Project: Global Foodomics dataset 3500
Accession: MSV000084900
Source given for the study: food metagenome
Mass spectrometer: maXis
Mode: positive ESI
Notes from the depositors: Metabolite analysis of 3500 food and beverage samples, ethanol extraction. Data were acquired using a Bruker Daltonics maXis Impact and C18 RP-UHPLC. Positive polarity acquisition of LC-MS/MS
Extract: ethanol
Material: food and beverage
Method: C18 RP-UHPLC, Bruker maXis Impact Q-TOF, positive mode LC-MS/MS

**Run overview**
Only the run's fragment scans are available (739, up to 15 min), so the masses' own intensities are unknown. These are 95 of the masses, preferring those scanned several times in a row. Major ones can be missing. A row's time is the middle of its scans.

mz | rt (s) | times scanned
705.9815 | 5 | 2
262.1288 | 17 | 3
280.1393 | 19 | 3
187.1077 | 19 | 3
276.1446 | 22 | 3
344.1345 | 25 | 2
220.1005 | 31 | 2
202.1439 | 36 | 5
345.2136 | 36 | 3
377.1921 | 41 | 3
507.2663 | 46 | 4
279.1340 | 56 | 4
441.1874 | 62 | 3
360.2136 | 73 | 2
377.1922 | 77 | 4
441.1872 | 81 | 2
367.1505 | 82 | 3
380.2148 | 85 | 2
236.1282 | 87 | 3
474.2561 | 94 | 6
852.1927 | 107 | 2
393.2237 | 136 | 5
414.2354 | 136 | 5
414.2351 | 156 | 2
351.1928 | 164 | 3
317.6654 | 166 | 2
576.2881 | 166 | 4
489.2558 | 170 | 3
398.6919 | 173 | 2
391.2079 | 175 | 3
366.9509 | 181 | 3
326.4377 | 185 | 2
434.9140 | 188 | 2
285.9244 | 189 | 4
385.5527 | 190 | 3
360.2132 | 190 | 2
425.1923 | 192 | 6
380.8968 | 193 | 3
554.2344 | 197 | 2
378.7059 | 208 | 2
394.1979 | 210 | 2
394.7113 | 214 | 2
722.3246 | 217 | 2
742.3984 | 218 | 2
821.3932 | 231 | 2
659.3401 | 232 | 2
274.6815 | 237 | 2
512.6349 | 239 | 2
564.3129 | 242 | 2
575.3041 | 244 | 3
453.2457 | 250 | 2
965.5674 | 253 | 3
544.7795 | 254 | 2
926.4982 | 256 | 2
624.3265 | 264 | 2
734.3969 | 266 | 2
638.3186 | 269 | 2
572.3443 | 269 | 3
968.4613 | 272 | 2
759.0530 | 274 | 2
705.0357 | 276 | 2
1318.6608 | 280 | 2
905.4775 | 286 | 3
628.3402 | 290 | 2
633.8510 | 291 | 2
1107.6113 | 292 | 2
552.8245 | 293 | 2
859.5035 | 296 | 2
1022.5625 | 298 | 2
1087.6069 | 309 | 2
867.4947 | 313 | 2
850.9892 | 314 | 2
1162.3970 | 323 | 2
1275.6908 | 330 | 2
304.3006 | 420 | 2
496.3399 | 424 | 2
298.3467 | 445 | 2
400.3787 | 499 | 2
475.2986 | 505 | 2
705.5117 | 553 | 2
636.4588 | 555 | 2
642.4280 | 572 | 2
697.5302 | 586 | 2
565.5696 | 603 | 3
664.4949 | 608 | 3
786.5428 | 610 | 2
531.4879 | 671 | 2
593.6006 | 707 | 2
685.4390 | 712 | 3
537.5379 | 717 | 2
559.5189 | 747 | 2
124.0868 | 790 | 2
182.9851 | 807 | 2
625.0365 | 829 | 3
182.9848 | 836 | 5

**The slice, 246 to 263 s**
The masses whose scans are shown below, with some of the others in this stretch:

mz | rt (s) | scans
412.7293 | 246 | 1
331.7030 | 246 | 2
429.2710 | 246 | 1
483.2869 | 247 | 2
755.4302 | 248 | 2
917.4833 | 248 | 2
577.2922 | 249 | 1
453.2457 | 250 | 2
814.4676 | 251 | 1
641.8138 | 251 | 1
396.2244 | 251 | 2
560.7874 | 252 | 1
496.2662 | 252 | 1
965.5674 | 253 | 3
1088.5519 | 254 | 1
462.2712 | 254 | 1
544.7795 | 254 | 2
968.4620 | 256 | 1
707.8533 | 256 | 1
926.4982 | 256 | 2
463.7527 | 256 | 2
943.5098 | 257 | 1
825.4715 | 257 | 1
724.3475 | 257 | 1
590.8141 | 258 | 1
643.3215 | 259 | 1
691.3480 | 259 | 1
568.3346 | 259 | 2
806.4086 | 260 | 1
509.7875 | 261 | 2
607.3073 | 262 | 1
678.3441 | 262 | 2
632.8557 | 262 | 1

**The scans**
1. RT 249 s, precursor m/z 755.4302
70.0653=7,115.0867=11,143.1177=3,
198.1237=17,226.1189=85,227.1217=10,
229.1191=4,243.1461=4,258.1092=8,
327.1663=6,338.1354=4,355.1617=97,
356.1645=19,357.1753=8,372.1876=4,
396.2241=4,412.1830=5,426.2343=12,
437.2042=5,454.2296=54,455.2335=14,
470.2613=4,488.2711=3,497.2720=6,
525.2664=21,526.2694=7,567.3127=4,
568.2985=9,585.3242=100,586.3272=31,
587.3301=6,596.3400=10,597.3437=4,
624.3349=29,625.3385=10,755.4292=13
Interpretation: Likely formula C34H58N8O11 ([M+H]+, ion C34H59N8O11+). Estimated probability 0.91.
Fragment ions:
m/z 70.0653 C4H8N+
m/z 115.0867 C5H11N2O+
m/z 198.1237 C9H16N3O2+
m/z 226.1189 C10H16N3O3+
m/z 525.2664 C23H37N6O8+
m/z 568.2985 C26H42N5O9+
m/z 755.4292 C34H59N8O11+ (precursor)

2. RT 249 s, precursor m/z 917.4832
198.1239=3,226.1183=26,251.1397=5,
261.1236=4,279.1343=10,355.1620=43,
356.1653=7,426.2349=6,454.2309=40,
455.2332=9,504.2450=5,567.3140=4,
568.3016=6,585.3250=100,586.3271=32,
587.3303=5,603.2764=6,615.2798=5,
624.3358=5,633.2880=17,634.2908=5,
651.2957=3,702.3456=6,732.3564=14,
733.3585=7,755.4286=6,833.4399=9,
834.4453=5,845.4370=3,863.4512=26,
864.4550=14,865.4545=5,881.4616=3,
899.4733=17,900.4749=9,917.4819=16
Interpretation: Precursor loses H2O to 899.4733, 3 H2O to 863.4512.

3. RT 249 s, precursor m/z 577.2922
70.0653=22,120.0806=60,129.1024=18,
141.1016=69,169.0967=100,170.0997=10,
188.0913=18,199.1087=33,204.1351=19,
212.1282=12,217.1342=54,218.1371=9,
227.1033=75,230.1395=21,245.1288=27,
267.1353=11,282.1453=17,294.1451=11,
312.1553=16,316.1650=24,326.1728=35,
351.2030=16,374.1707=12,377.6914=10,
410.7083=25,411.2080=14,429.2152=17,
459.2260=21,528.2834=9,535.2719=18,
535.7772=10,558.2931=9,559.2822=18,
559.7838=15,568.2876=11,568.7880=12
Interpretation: Precursor loses H2O to 559.2822. By mass alone: 129.1024 C6H13N2O+, 120.0806 C8H10N+, 70.0653 C4H8N+. Formula candidates: C28H46N2NaO7S+ 0.39.

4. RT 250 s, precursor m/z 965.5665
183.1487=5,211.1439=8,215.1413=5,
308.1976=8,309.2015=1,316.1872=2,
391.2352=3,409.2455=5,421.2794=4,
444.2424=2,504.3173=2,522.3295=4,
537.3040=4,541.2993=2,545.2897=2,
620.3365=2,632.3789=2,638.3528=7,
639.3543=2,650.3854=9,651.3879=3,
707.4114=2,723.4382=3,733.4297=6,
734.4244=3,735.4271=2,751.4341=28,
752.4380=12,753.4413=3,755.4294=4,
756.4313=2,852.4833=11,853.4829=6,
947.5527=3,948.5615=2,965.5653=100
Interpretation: Likely formula C45H76N10O13 ([M+H]+, ion C45H77N10O13+). Estimated probability 0.85. Class: Polypeptides.
Fragment ions:
m/z 183.1487 C10H19N2O+
m/z 211.1439 C11H19N2O2+
m/z 215.1413 C13H17N3+•
m/z 308.1976 C16H26N3O3+
m/z 853.4829 C43H65N8O10+
m/z 947.5527 C45H75N10O12+ (loss of H2O)
m/z 965.5653 C45H77N10O13+ (precursor)
Ranked candidates for C45H76N10O13 [M+H]+:
CCC(C)C(N)C(=O)N1CCCC1C(=O)N1CCCC1C(=O)NC(CC(C)C)C(=O)NC(C(=O)NC(CCC(N)=O)C(=O)NC(C(=O)N1CCCC1C(=O)NC(C(=O)O)C(C)C)C(C)O)C(C)O (0.51)
something else (0.49)

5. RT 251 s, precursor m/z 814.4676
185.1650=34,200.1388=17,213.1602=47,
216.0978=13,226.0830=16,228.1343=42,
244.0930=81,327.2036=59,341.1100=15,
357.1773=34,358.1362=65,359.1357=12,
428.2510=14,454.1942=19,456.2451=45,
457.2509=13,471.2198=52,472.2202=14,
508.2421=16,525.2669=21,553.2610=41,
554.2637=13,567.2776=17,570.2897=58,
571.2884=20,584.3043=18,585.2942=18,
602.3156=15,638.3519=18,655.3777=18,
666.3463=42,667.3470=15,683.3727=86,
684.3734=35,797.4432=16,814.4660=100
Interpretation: Tentative composition C36H64N9O12+. Estimated probability 0.69.
Fragment ions:
m/z 185.1650 C10H21N2O+
m/z 200.1388 C9H18N3O2+
m/z 213.1602 C11H21N2O2+
m/z 216.0978 C8H14N3O4+
m/z 228.1343 C10H18N3O3+
m/z 553.2610 C24H37N6O9+
m/z 571.2884 C27H43N2O11+
m/z 585.2942 C21H43N7O12+•
m/z 797.4432 C36H61N8O12+ (loss of NH3)
m/z 814.4660 C36H64N9O12+ (precursor)

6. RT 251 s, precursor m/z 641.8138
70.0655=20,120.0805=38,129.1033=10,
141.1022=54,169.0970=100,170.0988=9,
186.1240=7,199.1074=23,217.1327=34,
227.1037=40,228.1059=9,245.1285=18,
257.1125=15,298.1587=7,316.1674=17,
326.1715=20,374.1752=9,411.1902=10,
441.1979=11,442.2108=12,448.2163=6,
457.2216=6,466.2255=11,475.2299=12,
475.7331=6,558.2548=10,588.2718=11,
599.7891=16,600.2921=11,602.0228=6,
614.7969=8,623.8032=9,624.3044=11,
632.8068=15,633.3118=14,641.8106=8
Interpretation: By mass alone: 169.0970 C8H13N2O2+, 141.1022 C7H13N2O+, 120.0805 C8H10N+, 70.0655 C4H8N+.

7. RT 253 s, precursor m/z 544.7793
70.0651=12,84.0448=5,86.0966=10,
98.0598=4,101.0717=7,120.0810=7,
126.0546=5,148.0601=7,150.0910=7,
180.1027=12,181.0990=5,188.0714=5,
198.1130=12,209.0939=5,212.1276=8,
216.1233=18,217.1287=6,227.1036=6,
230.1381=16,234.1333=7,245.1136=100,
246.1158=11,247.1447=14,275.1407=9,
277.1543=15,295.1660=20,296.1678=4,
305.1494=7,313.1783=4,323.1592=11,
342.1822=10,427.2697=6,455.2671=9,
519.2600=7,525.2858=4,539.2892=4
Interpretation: By mass alone: 120.0810 C8H10N+, 86.0966 C5H12N+, 70.0651 C4H8N+.

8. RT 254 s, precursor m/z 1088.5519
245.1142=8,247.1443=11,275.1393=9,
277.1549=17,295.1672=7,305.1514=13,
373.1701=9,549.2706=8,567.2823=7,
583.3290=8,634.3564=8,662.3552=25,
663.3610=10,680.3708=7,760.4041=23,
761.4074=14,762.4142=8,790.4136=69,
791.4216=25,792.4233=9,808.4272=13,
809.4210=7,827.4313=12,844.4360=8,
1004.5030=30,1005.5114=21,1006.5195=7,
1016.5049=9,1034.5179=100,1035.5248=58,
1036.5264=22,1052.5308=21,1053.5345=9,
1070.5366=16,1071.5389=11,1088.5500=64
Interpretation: Precursor loses H2O to 1070.5366, 2 H2O to 1052.5308, 3 H2O to 1034.5179.

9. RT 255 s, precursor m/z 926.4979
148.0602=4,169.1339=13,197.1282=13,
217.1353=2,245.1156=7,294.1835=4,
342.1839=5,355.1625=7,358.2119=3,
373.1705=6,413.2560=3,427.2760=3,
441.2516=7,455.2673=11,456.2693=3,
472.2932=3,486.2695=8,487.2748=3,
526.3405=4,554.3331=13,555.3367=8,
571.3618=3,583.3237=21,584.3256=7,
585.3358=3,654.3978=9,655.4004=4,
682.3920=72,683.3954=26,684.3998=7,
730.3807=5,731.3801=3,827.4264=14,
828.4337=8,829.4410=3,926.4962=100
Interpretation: Tentatively CCC(C)C(NC(=O)C(Cc1ccccc1)NC(=O)C1CCCN1C(=O)C1CCCN1C(=O)C(N)C(C)C)C(=O)NC(CCC(N)=O)C(=O)N1CCCC1C(=O)NC(CCC(=O)O)C(=O)O or a related isomer (C45H67N9O12, [M+H]+). Estimated probability 0.50.
Fragment ions:
m/z 148.0602 C5H10NO4+
m/z 169.1339 C9H17N2O+
m/z 197.1282 C10H17N2O2+
m/z 358.2119 C20H28N3O3+
m/z 827.4264 C40H59N8O11+ (loss of C5H9NO)
m/z 828.4337 C40H60N8O11+•
m/z 926.4962 C45H68N9O12+ (precursor)

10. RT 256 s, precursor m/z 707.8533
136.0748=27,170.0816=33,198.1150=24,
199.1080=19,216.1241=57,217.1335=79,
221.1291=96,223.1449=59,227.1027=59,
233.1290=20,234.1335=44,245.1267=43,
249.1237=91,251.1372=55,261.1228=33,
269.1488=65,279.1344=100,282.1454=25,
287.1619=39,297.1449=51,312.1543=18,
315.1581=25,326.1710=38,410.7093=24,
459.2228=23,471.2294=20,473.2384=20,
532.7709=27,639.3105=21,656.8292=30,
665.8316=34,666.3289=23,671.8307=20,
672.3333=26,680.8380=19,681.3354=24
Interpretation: Precursor loses 2 H2O to 671.8307. By mass alone: 170.0816 C8H12NO3+.

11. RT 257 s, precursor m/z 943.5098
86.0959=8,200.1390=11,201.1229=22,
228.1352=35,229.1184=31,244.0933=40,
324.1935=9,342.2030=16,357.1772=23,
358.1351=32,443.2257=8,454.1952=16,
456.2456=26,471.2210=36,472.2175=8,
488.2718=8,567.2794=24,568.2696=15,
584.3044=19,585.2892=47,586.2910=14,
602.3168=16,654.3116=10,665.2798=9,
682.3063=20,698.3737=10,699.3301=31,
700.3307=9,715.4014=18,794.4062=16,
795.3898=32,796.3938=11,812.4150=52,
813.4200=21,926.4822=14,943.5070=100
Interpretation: Tentative composition C41H71N10O15+. Estimated probability 0.67.
Fragment ions:
m/z 86.0959 C5H12N+
m/z 200.1390 C9H18N3O2+
m/z 201.1229 C9H17N2O3+
m/z 229.1184 C10H17N2O4+
m/z 324.1935 C17H22N7+
m/z 926.4822 C41H68N9O15+ (loss of NH3)
m/z 943.5070 C41H71N10O15+ (precursor)

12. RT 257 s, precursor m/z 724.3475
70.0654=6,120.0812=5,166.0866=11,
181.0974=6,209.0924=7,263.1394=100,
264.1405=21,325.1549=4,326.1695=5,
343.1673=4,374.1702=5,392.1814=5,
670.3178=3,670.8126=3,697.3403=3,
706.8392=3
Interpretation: By mass alone: 166.0866 C9H12NO2+, 70.0654 C4H8N+.

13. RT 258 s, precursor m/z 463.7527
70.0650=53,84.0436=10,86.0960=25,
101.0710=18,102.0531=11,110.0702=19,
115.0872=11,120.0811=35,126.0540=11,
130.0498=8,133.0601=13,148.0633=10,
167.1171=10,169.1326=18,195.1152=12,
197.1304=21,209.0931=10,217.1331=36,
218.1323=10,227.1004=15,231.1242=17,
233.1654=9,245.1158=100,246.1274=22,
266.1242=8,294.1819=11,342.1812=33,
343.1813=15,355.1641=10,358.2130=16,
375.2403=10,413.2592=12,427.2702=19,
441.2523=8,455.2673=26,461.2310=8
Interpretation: By mass alone: 130.0498 C5H8NO3+, 120.0811 C8H10N+, 115.0872 C5H11N2O+, 101.0710 C4H9N2O+, 86.0960 C5H12N+, 70.0650 C4H8N+.

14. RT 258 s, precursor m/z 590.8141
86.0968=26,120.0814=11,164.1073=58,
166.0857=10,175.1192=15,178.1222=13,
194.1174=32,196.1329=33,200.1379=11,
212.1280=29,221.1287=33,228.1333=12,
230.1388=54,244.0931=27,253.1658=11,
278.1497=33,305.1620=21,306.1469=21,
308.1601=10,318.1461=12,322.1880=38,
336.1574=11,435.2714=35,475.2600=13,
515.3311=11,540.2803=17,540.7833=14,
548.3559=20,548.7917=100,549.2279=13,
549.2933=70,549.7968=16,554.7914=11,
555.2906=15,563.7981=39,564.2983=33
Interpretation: Precursor loses 2 H2O to 554.7914. By mass alone: 164.1073 C10H14NO+, 120.0814 C8H10N+, 86.0968 C5H12N+.

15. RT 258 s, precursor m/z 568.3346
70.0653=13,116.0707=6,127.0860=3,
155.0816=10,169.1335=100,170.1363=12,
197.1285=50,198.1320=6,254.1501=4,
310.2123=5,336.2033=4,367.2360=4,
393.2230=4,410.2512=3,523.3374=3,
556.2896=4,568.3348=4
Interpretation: By mass alone: 169.1335 C9H17N2O+, 155.0816 C7H11N2O2+, 116.0707 C5H10NO2+, 70.0653 C4H8N+. Formula candidates: C27H46N5O8+ 0.10.

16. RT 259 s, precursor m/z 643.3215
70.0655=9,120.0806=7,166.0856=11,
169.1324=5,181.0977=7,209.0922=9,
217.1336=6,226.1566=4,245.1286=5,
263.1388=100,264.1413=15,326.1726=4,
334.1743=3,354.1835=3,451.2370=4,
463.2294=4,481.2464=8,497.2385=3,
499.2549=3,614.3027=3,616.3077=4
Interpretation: By mass alone: 120.0806 C8H10N+, 70.0655 C4H8N+.

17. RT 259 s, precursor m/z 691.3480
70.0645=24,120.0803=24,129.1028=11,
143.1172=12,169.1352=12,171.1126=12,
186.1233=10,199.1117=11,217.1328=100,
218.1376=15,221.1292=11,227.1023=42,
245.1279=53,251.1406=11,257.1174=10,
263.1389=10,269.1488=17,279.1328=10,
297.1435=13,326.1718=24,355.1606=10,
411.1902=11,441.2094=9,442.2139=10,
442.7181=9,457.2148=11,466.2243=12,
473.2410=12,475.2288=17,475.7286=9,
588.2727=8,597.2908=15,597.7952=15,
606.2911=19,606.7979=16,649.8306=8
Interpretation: By mass alone: 171.1126 C8H15N2O2+, 129.1028 C6H13N2O+, 120.0803 C8H10N+, 70.0645 C4H8N+.

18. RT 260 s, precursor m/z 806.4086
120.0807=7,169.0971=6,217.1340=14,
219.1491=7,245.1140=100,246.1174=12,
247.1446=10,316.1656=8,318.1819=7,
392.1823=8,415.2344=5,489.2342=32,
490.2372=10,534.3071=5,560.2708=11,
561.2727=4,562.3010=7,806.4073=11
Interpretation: Tentatively CC(NC(=O)C(NC(=O)C(N)Cc1ccccc1)C(C)C)C(=O)N1CCCC1C(=O)NC(Cc1ccccc1)C(=O)N1CCCC1C(=O)NC(CCC(=O)O)C(=O)O or a related isomer (C41H55N7O10, [M+H]+). Estimated probability 0.60. Class: Carboxylic acids and derivatives.
Fragment ions:
m/z 120.0807 C8H10N+
m/z 169.0971 C8H13N2O2+
m/z 217.1340 C13H17N2O+
m/z 219.1491 C13H19N2O+
m/z 247.1446 C14H19N2O2+
m/z 316.1656 C17H22N3O3+
m/z 318.1819 C17H24N3O3+
m/z 415.2344 C22H31N4O4+
m/z 489.2342 C24H33N4O7+
m/z 560.2708 C27H38N5O8+
m/z 806.4073 C41H56N7O10+ (precursor)

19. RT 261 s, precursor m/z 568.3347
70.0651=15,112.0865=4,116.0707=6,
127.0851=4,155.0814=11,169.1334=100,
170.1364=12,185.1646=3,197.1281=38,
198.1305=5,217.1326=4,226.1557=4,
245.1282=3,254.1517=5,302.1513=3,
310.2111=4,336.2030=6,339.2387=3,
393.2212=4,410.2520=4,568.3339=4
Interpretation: By mass alone: 169.1334 C9H17N2O+, 155.0814 C7H11N2O2+, 116.0707 C5H10NO2+, 70.0651 C4H8N+.

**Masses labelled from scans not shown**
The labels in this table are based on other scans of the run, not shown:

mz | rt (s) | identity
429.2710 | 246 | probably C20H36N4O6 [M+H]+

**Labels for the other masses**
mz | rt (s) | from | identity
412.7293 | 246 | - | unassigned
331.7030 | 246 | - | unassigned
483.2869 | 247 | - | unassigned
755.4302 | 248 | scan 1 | probably C34H58N8O11 [M+H]+
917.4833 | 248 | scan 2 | unassigned
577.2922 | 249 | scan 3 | unassigned
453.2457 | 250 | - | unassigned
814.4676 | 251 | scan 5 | tentatively C36H64N9O12+
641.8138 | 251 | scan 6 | unassigned
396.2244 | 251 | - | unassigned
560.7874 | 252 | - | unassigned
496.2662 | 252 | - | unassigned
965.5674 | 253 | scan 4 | probably C45H76N10O13 [M+H]+
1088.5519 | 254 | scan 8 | unassigned
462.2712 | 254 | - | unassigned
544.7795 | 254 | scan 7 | unassigned
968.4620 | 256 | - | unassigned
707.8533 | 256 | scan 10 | unassigned
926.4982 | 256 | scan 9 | tentatively CCC(C)C(NC(=O)C(Cc1ccccc1)NC(=O)C1CCCN1C(=O)C1CCCN1C(=O)C(N)C(C)C)C(=O)NC(CCC(N)=O)C(=O)N1CCCC1C(=O)NC(CCC(=O)O)C(=O)O or an isomer, C45H67N9O12 [M+H]+
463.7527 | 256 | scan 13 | unassigned
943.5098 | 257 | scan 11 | tentatively C41H71N10O15+
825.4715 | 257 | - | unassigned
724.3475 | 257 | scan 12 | unassigned
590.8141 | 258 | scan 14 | unassigned
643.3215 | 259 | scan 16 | unassigned
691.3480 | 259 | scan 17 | unassigned
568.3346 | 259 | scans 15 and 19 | unassigned
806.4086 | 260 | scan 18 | tentatively CC(NC(=O)C(NC(=O)C(N)Cc1ccccc1)C(C)C)C(=O)N1CCCC1C(=O)NC(Cc1ccccc1)C(=O)N1CCCC1C(=O)NC(CCC(=O)O)C(=O)O or an isomer, C41H55N7O10 [M+H]+
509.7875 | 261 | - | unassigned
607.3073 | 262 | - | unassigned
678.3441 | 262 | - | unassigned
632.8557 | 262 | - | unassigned